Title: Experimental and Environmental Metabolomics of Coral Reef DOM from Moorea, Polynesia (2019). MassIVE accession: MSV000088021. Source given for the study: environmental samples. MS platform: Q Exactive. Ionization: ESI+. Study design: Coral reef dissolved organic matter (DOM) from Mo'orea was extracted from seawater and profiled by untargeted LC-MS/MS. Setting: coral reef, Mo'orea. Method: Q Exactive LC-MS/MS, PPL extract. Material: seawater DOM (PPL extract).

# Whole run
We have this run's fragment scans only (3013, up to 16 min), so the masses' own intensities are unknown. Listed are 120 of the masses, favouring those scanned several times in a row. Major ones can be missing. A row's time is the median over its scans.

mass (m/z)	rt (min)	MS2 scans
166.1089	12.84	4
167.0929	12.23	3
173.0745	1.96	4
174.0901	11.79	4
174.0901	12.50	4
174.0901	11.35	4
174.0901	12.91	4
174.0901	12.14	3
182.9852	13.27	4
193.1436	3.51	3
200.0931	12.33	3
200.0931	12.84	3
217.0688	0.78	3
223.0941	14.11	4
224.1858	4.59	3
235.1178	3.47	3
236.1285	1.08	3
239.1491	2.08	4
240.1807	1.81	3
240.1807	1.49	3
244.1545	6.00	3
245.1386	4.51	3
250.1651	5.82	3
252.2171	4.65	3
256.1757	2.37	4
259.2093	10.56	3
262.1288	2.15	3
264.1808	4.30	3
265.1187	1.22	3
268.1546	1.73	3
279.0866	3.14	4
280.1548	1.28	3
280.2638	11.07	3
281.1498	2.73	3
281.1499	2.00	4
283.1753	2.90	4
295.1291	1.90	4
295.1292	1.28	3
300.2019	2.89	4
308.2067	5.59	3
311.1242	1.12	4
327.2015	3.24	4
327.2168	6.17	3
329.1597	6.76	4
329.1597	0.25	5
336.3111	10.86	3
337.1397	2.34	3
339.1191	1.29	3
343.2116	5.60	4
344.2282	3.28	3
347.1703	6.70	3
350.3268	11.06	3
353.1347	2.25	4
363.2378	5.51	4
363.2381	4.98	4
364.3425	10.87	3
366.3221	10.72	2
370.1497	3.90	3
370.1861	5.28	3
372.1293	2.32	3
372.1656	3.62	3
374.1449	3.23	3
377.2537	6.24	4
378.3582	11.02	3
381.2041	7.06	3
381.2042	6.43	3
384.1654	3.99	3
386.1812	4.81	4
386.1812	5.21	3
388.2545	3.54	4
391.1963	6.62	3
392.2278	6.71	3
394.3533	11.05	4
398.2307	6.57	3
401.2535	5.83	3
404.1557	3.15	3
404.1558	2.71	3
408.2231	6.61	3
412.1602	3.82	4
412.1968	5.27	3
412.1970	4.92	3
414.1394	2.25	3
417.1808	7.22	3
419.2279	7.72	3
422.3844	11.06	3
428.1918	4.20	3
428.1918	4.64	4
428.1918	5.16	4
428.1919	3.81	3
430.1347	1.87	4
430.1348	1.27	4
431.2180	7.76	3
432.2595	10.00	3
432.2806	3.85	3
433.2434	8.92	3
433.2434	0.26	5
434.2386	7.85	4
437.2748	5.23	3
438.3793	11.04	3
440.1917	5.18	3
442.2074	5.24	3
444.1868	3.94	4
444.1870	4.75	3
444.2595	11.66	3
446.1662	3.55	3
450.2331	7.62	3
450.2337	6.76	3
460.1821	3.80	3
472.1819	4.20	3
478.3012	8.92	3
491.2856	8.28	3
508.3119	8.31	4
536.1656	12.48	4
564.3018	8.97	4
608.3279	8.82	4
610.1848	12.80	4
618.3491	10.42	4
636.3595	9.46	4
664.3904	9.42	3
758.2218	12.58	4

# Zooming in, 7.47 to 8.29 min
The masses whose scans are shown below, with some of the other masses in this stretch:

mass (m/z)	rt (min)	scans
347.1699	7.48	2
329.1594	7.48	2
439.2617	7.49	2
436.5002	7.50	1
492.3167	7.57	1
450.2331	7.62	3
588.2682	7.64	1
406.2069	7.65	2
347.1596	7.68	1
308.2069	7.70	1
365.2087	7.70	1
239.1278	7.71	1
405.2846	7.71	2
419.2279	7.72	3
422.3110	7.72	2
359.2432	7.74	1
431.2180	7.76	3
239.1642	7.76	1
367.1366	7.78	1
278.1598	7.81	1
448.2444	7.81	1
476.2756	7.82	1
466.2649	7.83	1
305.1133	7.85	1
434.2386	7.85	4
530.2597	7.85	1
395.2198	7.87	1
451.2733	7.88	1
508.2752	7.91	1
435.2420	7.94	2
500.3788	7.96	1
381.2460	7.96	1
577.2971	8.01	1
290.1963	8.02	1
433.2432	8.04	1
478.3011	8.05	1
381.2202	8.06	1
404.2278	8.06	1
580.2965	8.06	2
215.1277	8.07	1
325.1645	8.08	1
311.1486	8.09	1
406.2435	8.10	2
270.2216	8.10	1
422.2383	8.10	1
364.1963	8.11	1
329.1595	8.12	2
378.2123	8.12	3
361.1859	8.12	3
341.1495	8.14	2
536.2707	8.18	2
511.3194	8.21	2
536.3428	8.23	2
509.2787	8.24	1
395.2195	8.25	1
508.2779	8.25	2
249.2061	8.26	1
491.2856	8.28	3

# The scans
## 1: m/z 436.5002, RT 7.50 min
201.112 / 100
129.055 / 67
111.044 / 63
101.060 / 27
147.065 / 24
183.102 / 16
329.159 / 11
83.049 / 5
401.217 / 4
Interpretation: By mass alone: 111.044 C6H7O2+, 101.060 C5H9O2+, 83.049 C5H7O+.

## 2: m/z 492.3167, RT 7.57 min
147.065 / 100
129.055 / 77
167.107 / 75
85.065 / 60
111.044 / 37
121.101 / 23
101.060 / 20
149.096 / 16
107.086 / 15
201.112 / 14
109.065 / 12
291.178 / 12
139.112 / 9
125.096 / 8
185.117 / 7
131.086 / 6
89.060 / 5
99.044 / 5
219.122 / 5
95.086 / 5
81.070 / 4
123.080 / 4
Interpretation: Best ion formula, uncertain: C24H46NO9+.
Fragment ions:
m/z 81.070 C6H9+
m/z 85.065 C5H9O+
m/z 89.060 C4H9O2+
m/z 95.086 C7H11+
m/z 99.044 C5H7O2+
m/z 101.060 C5H9O2+
m/z 107.086 C8H11+
m/z 109.065 C7H9O+
m/z 111.044 C6H7O2+
m/z 121.101 C9H13+
m/z 123.080 C8H11O+
m/z 125.096 C8H13O+
m/z 131.086 C10H11+
m/z 139.112 C9H15O+
m/z 149.096 C10H13O+
m/z 167.107 C10H15O2+
m/z 185.117 C10H17O3+
m/z 201.112 C10H17O4+

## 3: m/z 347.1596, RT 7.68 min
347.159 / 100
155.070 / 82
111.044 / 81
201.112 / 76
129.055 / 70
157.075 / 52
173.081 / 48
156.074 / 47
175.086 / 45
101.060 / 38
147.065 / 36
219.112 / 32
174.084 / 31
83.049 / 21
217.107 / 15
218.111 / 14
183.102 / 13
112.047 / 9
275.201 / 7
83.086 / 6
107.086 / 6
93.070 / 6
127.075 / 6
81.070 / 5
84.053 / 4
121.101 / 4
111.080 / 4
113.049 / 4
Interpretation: Candidate ion formulas, none certain: C14H29NaO6P+ 0.11. By mass alone: 173.081 C8H13O4+, 155.070 C8H11O3+, 127.075 C7H11O2+, 121.101 C9H13+, 111.044 C6H7O2+, 107.086 C8H11+, 101.060 C5H9O2+, 93.070 C7H9+, 83.086 C6H11+, 83.049 C5H7O+, 81.070 C6H9+.

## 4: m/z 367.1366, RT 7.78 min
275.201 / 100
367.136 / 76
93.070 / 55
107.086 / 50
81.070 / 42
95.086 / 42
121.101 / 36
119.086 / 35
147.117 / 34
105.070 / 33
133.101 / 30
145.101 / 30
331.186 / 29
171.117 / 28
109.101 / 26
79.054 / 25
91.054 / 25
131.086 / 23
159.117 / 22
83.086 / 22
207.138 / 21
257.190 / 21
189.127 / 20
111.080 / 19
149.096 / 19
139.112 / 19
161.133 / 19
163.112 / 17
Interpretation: Best ion formula, uncertain: C16H24NaO8+. This ion alone may not settle the call.
Fragment ions:
m/z 79.054 C6H7+
m/z 81.070 C6H9+
m/z 83.086 C6H11+
m/z 91.054 C7H7+
m/z 93.070 C7H9+
m/z 95.086 C7H11+
m/z 105.070 C8H9+
m/z 107.086 C8H11+
m/z 109.101 C8H13+
m/z 111.080 C7H11O+
m/z 119.086 C9H11+
m/z 121.101 C9H13+
m/z 131.086 C10H11+
m/z 133.101 C10H13+
m/z 139.112 C9H15O+
m/z 145.101 C11H13+
m/z 147.117 C11H15+
m/z 149.096 C10H13O+
m/z 159.117 C12H15+
m/z 161.133 C12H17+
m/z 163.112 C11H15O+
m/z 171.117 C13H15+
m/z 189.127 C13H17O+ (C3H7NaO7 lost)
m/z 207.138 C13H19O2+ (C3H5NaO6 lost)
m/z 367.136 precursor

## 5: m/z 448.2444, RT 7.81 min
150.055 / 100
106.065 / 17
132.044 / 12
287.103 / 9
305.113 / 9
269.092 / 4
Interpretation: Best ion formula, uncertain: C23H34N3O6+.
Fragment ions:
m/z 106.065 C7H8N+
m/z 132.044 C8H6NO+
m/z 150.055 C8H8NO2+
m/z 287.103 C15H15N2O4+ (C8H19NO2 lost)
m/z 305.113 C15H17N2O5+ (C8H17NO lost)
Possible structures for C23H30N2O6 [M+NH4]+ (probability):
O=C(Nc1ccc(Cc2ccc(NC(=O)OCCCCO)cc2)cc1)OCCCCO: 0.14
other: 0.86

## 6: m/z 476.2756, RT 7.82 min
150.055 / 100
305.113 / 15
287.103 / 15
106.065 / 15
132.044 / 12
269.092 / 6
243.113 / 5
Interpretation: Candidate ion formulas, none certain: C25H38N3O6+ 0.65. Top candidate: [M+H]+ of C25H37N3O6. Under C25H38N3O6+: assigned ions: 305.113 C15H17N2O5+, 287.103 C15H15N2O4+, 243.113 C14H15N2O2+, 150.055 C8H8NO2+, 132.044 C8H6NO+, 106.065 C7H8N+.

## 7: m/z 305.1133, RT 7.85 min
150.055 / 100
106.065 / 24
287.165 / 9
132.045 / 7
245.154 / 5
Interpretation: Candidate ion formulas, none certain: C15H17N2O5+ 0.39. By mass alone: 106.065 C7H8N+.

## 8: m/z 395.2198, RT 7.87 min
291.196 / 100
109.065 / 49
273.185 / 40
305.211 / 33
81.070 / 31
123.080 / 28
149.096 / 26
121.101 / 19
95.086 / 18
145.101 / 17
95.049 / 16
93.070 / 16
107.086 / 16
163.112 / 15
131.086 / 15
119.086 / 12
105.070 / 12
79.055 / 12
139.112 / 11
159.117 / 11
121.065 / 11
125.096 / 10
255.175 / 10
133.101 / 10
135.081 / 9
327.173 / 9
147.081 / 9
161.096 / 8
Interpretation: Candidate ion formulas, none certain: C23H32NaO4+ 0.09. By mass alone: 163.112 C11H15O+, 159.117 C12H15+, 149.096 C10H13O+, 145.101 C11H13+, 139.112 C9H15O+, 135.081 C9H11O+, 133.101 C10H13+, 131.086 C10H11+, 125.096 C8H13O+, 123.080 C8H11O+, 121.101 C9H13+, 121.065 C8H9O+, 119.086 C9H11+, 109.065 C7H9O+, 107.086 C8H11+, 105.070 C8H9+, 95.086 C7H11+, 95.049 C6H7O+, 93.070 C7H9+, 81.070 C6H9+, 79.055 C6H7+.

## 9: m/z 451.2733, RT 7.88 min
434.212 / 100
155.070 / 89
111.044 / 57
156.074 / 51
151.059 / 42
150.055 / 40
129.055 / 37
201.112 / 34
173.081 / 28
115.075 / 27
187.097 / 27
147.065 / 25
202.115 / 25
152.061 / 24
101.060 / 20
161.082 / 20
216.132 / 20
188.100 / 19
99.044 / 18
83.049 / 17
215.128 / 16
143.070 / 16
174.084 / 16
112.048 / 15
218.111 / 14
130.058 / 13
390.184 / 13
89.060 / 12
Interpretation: The ion is C21H40NO9+. What was isolated is the M+1 isotope of that ion.

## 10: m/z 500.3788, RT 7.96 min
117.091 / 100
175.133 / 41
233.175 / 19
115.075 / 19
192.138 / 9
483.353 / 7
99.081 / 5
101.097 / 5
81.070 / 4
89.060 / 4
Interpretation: Likely PPG (8), CC(O)COC(C)COC(C)COC(C)COC(C)COC(C)COC(C)COC(C)CO (C24H50O9, [M+NH4]+). Class: Organooxygen compounds.
Fragment ions:
m/z 81.070 C6H9+
m/z 89.060 C4H9O2+ (*COC(C)CO)
m/z 99.081 C6H11O+
m/z 101.097 C6H13O+
m/z 115.075 C6H11O2+
m/z 117.091 C6H13O2+
m/z 175.133 C9H19O3+
m/z 192.138 C12H18NO+
m/z 233.175 C12H25O4+
m/z 483.353 C24H51O9+ (NH3 lost)
Possible structures for C24H50O9 [M+NH4]+ (probability):
PPG (8), CC(O)COC(C)COC(C)COC(C)COC(C)COC(C)COC(C)COC(C)CO: 0.75
OCCCOCCCOCCCOCCCOCCCOCCCOCCCOCCCO: 0.05
CC(O)COC(C)COC(C)COC(C)COCC(C)OCC(C)OCC(C)OCC(C)O: 0.04
other: 0.16

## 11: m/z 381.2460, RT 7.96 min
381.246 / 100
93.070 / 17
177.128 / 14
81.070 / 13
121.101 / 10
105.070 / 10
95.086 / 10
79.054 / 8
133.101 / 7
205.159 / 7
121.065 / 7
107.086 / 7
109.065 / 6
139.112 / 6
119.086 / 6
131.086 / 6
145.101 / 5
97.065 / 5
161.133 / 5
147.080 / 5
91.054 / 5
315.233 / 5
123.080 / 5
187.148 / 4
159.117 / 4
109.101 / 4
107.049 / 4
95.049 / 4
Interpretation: Candidate ion formulas, none certain: C22H37O3S+ 0.55. Under C22H37O3S+: peaks explained: 315.233 C21H31O2+, 205.159 C14H21O+, 187.148 C14H19+, 177.128 C12H17O+, 161.133 C12H17+, 159.117 C12H15+, 145.101 C11H13+, 139.112 C9H15O+, 133.101 C10H13+, 131.086 C10H11+, 123.080 C8H11O+, 121.101 C9H13+, 121.065 C8H9O+, 119.086 C9H11+, 109.101 C8H13+, 109.065 C7H9O+, 107.086 C8H11+, 107.049 C7H7O+, 105.070 C8H9+, 97.065 C6H9O+, 95.086 C7H11+, 95.049 C6H7O+, 93.070 C7H9+, 91.054 C7H7+, 81.070 C6H9+, 79.054 C6H7+.

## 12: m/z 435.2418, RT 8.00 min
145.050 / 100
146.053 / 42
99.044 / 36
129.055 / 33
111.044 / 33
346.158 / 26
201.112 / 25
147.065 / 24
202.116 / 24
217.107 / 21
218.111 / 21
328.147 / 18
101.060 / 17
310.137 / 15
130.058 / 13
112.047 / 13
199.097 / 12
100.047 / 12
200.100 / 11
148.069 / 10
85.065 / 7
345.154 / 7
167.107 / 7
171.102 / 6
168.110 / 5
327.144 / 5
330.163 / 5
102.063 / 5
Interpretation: Ion C20H36NO9+, likely [M+NH4]+ of C20H32O9; structure open. What was isolated is the M+1 isotope of that ion.

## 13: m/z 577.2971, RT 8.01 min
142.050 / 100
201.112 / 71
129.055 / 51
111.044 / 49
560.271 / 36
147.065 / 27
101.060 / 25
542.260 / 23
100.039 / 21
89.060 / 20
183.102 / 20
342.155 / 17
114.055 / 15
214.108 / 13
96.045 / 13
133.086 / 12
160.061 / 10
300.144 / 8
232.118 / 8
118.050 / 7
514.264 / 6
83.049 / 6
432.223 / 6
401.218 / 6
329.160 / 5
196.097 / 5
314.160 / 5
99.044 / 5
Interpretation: Best ion formula, uncertain: C26H45N2O12+. This ion alone may not settle the call.
Fragment ions:
m/z 83.049 C5H7O+
m/z 89.060 C4H9O2+
m/z 96.045 C5H6NO+
m/z 99.044 C5H7O2+
m/z 100.039 C4H6NO2+
m/z 101.060 C5H9O2+
m/z 111.044 C6H7O2+
m/z 114.055 C5H8NO2+
m/z 118.050 C4H8NO3+
m/z 133.086 C6H13O3+
m/z 142.050 C6H8NO3+
m/z 160.061 C6H10NO4+
m/z 183.102 C10H15O3+
m/z 196.097 C10H14NO3+
m/z 201.112 C10H17O4+
m/z 214.108 C10H16NO4+
m/z 232.118 C10H18NO5+
m/z 300.144 C14H22NO6+
m/z 314.160 C15H24NO6+
m/z 329.160 C16H25O7+
m/z 342.155 C16H24NO7+
m/z 401.218 C20H33O8+ (C6H12N2O4 lost)
m/z 432.223 C20H34NO9+ (C6H11NO3 lost)
m/z 514.264 C25H40NO10+ (CH5NO2 lost)
m/z 542.260 C26H40NO11+ (H2O + NH3 lost)
m/z 560.271 C26H42NO12+ (NH3 lost)

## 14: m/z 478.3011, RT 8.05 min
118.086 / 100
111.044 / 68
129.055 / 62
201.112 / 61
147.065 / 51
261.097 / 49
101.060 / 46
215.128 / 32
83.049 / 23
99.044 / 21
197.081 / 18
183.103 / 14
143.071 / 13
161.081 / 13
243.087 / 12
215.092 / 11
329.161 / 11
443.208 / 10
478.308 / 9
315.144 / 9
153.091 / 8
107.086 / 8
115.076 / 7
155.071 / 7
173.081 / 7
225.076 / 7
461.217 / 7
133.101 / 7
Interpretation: Best ion formula, uncertain: C23H44NO9+.
Fragment ions:
m/z 83.049 C5H7O+
m/z 99.044 C5H7O2+
m/z 101.060 C5H9O2+
m/z 107.086 C8H11+
m/z 111.044 C6H7O2+
m/z 115.076 C6H11O2+
m/z 133.101 C10H13+
m/z 143.071 C7H11O3+
m/z 153.091 C9H13O2+
m/z 155.071 C8H11O3+
m/z 161.081 C7H13O4+
m/z 173.081 C8H13O4+
m/z 183.103 C10H15O3+
m/z 197.081 C10H13O4+
m/z 201.112 C10H17O4+
m/z 215.092 C10H15O5+
m/z 215.128 C11H19O4+
m/z 225.076 C11H13O5+
m/z 243.087 C11H15O6+
m/z 261.097 C11H17O7+

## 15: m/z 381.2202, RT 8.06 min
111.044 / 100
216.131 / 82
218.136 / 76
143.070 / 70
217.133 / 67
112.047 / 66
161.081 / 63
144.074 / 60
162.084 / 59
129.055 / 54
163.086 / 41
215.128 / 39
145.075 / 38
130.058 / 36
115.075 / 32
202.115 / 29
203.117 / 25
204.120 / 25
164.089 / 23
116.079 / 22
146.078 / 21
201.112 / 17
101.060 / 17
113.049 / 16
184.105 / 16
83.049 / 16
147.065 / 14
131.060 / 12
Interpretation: By mass alone: 161.081 C7H13O4+, 143.070 C7H11O3+, 115.075 C6H11O2+, 111.044 C6H7O2+, 101.060 C5H9O2+, 83.049 C5H7O+.

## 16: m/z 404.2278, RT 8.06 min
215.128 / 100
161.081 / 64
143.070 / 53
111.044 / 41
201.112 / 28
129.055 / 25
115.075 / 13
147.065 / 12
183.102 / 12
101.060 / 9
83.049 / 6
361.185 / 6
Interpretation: Best ion formula, uncertain: C19H34NO8+. This ion alone may not settle the call.
Fragment ions:
m/z 83.049 C5H7O+
m/z 101.060 C5H9O2+
m/z 111.044 C6H7O2+
m/z 115.075 C6H11O2+
m/z 143.070 C7H11O3+
m/z 161.081 C7H13O4+
m/z 183.102 C10H15O3+
m/z 201.112 C10H17O4+
m/z 215.128 C11H19O4+ (C8H15NO4 lost)
m/z 361.185 C17H29O8+ (C2H5N lost)

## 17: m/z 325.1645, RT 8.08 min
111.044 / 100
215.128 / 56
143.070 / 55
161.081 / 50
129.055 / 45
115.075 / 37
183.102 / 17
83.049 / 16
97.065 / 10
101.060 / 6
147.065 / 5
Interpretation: Best ion formula, uncertain: C17H25O6+.
Fragment ions:
m/z 83.049 C5H7O+
m/z 97.065 C6H9O+
m/z 101.060 C5H9O2+
m/z 111.044 C6H7O2+
m/z 115.075 C6H11O2+
m/z 143.070 C7H11O3+ (C10H14O3 lost)
m/z 161.081 C7H13O4+ (C10H12O2 lost)
m/z 183.102 C10H15O3+ (C7H10O3 lost)
m/z 215.128 C11H19O4+ (C6H6O2 lost)

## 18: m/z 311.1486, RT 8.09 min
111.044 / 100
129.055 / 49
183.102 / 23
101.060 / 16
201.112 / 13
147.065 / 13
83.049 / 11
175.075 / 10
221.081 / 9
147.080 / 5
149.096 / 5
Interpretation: Ion C16H23O6+, likely [M+H]+ of C16H22O6; structure open. This scan alone may not settle the call.
Fragment ions:
m/z 83.049 C5H7O+
m/z 101.060 C5H9O2+
m/z 111.044 C6H7O2+
m/z 149.096 C10H13O+ (C6H10O5 lost)
m/z 175.075 C11H11O2+ (C5H12O4 lost)
m/z 183.102 C10H15O3+ (C6H8O3 lost)
m/z 201.112 C10H17O4+ (C6H6O2 lost)
m/z 221.081 C12H13O4+ (C4H10O2 lost)
Possible structures for C16H22O6 [M+H]+ (probability):
COC(=O)CCc1oc(CCCC(C)=O)c(C)c1C(=O)OC: 0.11
other: 0.89

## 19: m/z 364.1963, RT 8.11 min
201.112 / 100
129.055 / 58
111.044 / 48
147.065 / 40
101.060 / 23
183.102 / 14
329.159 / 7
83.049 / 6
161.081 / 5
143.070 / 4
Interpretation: [M+NH4]+ of C16H26O8; a weak lead is 6-[4-(5-carboxypentanoyloxy)butoxy]-6-oxohexanoic acid, O=C(O)CCCCC(=O)OCCCCOC(=O)CCCCC(=O)O or something close to it. Class: Carboxylic acids and derivatives.
Fragment ions:
m/z 83.049 C5H7O+
m/z 101.060 C5H9O2+
m/z 111.044 C6H7O2+
m/z 143.070 C7H11O3+
m/z 161.081 C7H13O4+
m/z 183.102 C10H15O3+ (C6H15NO5 lost)
m/z 201.112 C10H17O4+ (C6H13NO4 lost)
m/z 329.159 C16H25O7+ (H2O + NH3 lost)
Possible structures for C16H26O8 [M+NH4]+ (probability):
6-[4-(5-carboxypentanoyloxy)butoxy]-6-oxohexanoic acid, O=C(O)CCCCC(=O)OCCCCOC(=O)CCCCC(=O)O: 0.41
6-[3-(5-carboxypentanoyloxy)butoxy]-6-oxohexanoic acid, CC(CCOC(=O)CCCCC(=O)O)OC(=O)CCCCC(=O)O: 0.15
other: 0.44

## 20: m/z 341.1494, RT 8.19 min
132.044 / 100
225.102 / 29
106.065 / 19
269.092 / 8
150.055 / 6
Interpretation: The ion is C19H21N2O4+.
Fragment ions:
m/z 106.065 C7H8N+
m/z 132.044 C8H6NO+
m/z 150.055 C8H8NO2+ (C11H13NO2 lost)
m/z 225.102 C14H13N2O+ (C5H8O3 lost)
m/z 269.092 C15H13N2O3+ (C4H8O lost)

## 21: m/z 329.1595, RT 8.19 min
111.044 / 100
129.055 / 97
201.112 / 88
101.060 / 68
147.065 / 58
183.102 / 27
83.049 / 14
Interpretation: The ion is C16H25O7+. Possibly formed in the source.
Fragment ions:
m/z 83.049 C5H7O+
m/z 101.060 C5H9O2+
m/z 111.044 C6H7O2+
m/z 183.102 C10H15O3+ (C6H10O4 lost)
m/z 201.112 C10H17O4+ (C6H8O3 lost)

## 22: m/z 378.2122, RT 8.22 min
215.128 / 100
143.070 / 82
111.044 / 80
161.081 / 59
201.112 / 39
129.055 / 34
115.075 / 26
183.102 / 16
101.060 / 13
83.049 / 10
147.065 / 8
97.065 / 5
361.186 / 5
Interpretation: Ion C17H32NO8+, likely [M+NH4]+ of C17H28O8; structure open.
Fragment ions:
m/z 83.049 C5H7O+
m/z 97.065 C6H9O+
m/z 101.060 C5H9O2+
m/z 111.044 C6H7O2+
m/z 115.075 C6H11O2+
m/z 143.070 C7H11O3+
m/z 161.081 C7H13O4+
m/z 183.102 C10H15O3+ (C7H17NO5 lost)
m/z 201.112 C10H17O4+ (C7H15NO4 lost)
m/z 215.128 C11H19O4+ (C6H13NO4 lost)
m/z 361.186 C17H29O8+ (NH3 lost)
Possible structures for C17H28O8 [M+NH4]+ (probability):
COC(=O)CCCCC(=O)OCCCCOC(=O)CCCCC(=O)O (in silico): 0.07
O=C(O)CCCCCC(=O)OCCCCOC(=O)CCCCC(=O)O (in silico): 0.04
other: 0.89

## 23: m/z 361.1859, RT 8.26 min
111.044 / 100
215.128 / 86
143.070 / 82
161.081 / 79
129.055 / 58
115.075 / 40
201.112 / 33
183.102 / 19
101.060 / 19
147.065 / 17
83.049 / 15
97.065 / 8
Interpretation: The ion is C17H29O8+.
Fragment ions:
m/z 83.049 C5H7O+
m/z 97.065 C6H9O+
m/z 101.060 C5H9O2+
m/z 111.044 C6H7O2+
m/z 115.075 C6H11O2+
m/z 143.070 C7H11O3+
m/z 161.081 C7H13O4+
m/z 183.102 C10H15O3+ (C7H14O5 lost)
m/z 201.112 C10H17O4+ (C7H12O4 lost)
m/z 215.128 C11H19O4+ (C6H10O4 lost)

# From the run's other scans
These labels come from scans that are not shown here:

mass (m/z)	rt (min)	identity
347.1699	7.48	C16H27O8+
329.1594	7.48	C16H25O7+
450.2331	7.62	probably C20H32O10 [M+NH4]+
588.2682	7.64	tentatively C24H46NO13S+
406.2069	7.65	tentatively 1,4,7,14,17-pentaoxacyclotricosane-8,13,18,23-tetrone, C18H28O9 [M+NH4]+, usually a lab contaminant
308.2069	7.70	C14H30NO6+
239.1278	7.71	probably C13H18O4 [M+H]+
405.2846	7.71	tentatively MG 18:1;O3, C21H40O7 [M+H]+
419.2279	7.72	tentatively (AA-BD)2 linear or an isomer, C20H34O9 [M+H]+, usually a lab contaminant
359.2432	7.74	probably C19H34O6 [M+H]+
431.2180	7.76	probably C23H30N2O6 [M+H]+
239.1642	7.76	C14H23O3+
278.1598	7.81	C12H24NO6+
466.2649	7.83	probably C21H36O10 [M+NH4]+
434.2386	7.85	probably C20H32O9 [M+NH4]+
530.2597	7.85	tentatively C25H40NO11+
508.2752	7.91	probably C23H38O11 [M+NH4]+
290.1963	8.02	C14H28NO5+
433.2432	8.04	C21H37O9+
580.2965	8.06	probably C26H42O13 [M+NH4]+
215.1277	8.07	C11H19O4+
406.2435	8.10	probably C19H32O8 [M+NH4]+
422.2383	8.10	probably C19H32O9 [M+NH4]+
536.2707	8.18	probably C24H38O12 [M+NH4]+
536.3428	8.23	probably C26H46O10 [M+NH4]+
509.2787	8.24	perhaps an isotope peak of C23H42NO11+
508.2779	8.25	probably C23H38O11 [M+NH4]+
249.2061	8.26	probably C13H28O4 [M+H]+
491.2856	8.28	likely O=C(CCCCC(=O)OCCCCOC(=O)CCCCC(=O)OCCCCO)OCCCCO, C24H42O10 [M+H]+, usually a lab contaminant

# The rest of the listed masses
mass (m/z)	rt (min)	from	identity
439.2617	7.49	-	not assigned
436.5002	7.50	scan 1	not assigned
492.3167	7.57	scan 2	tentatively C24H46NO9+
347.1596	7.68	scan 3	not assigned
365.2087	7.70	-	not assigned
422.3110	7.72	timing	probably [M+NH4]+ of the molecule that gives 405.2846 (tentatively MG 18:1;O3)
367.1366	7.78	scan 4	tentatively C16H24NaO8+
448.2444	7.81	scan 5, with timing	probably [M+NH4]+ of the molecule that gives 431.2180 (C23H30N2O6)
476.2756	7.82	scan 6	not assigned
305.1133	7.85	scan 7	not assigned
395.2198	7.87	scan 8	not assigned
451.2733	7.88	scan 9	perhaps an isotope peak of C21H40NO9+
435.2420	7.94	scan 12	perhaps an isotope peak of C20H36NO9+
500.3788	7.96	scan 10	likely PPG (8), C24H50O9 [M+NH4]+, usually a lab contaminant
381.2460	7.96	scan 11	not assigned
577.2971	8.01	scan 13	tentatively C26H45N2O12+
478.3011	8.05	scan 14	tentatively C23H44NO9+
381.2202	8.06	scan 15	not assigned
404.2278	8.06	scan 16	tentatively C19H34NO8+
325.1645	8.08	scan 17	tentatively C17H25O6+
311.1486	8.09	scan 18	probably C16H22O6 [M+H]+
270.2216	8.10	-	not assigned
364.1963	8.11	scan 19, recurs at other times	tentatively 6-[4-(5-carboxypentanoyloxy)butoxy]-6-oxohexanoic acid or an isomer, C16H26O8 [M+NH4]+, usually a lab contaminant (perhaps background, or a peak's tail)
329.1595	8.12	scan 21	C16H25O7+
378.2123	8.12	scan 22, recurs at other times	probably C17H28O8 [M+NH4]+ (perhaps background, or a peak's tail)
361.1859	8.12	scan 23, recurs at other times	C17H29O8+ (perhaps background, or a peak's tail)
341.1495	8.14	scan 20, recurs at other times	C19H21N2O4+ (perhaps background, or a peak's tail)
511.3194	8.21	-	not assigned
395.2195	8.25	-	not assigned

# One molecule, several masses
- At 7.71 min, 2 masses probably come from one molecule, tentatively MG 18:1;O3 (C21H40O7): 405.2846 [M+H]+ and 422.3110 [M+NH4]+.
- At 7.76 min, 2 masses probably come from one molecule, C23H30N2O6: 431.2180 [M+H]+ and 448.2444 [M+NH4]+.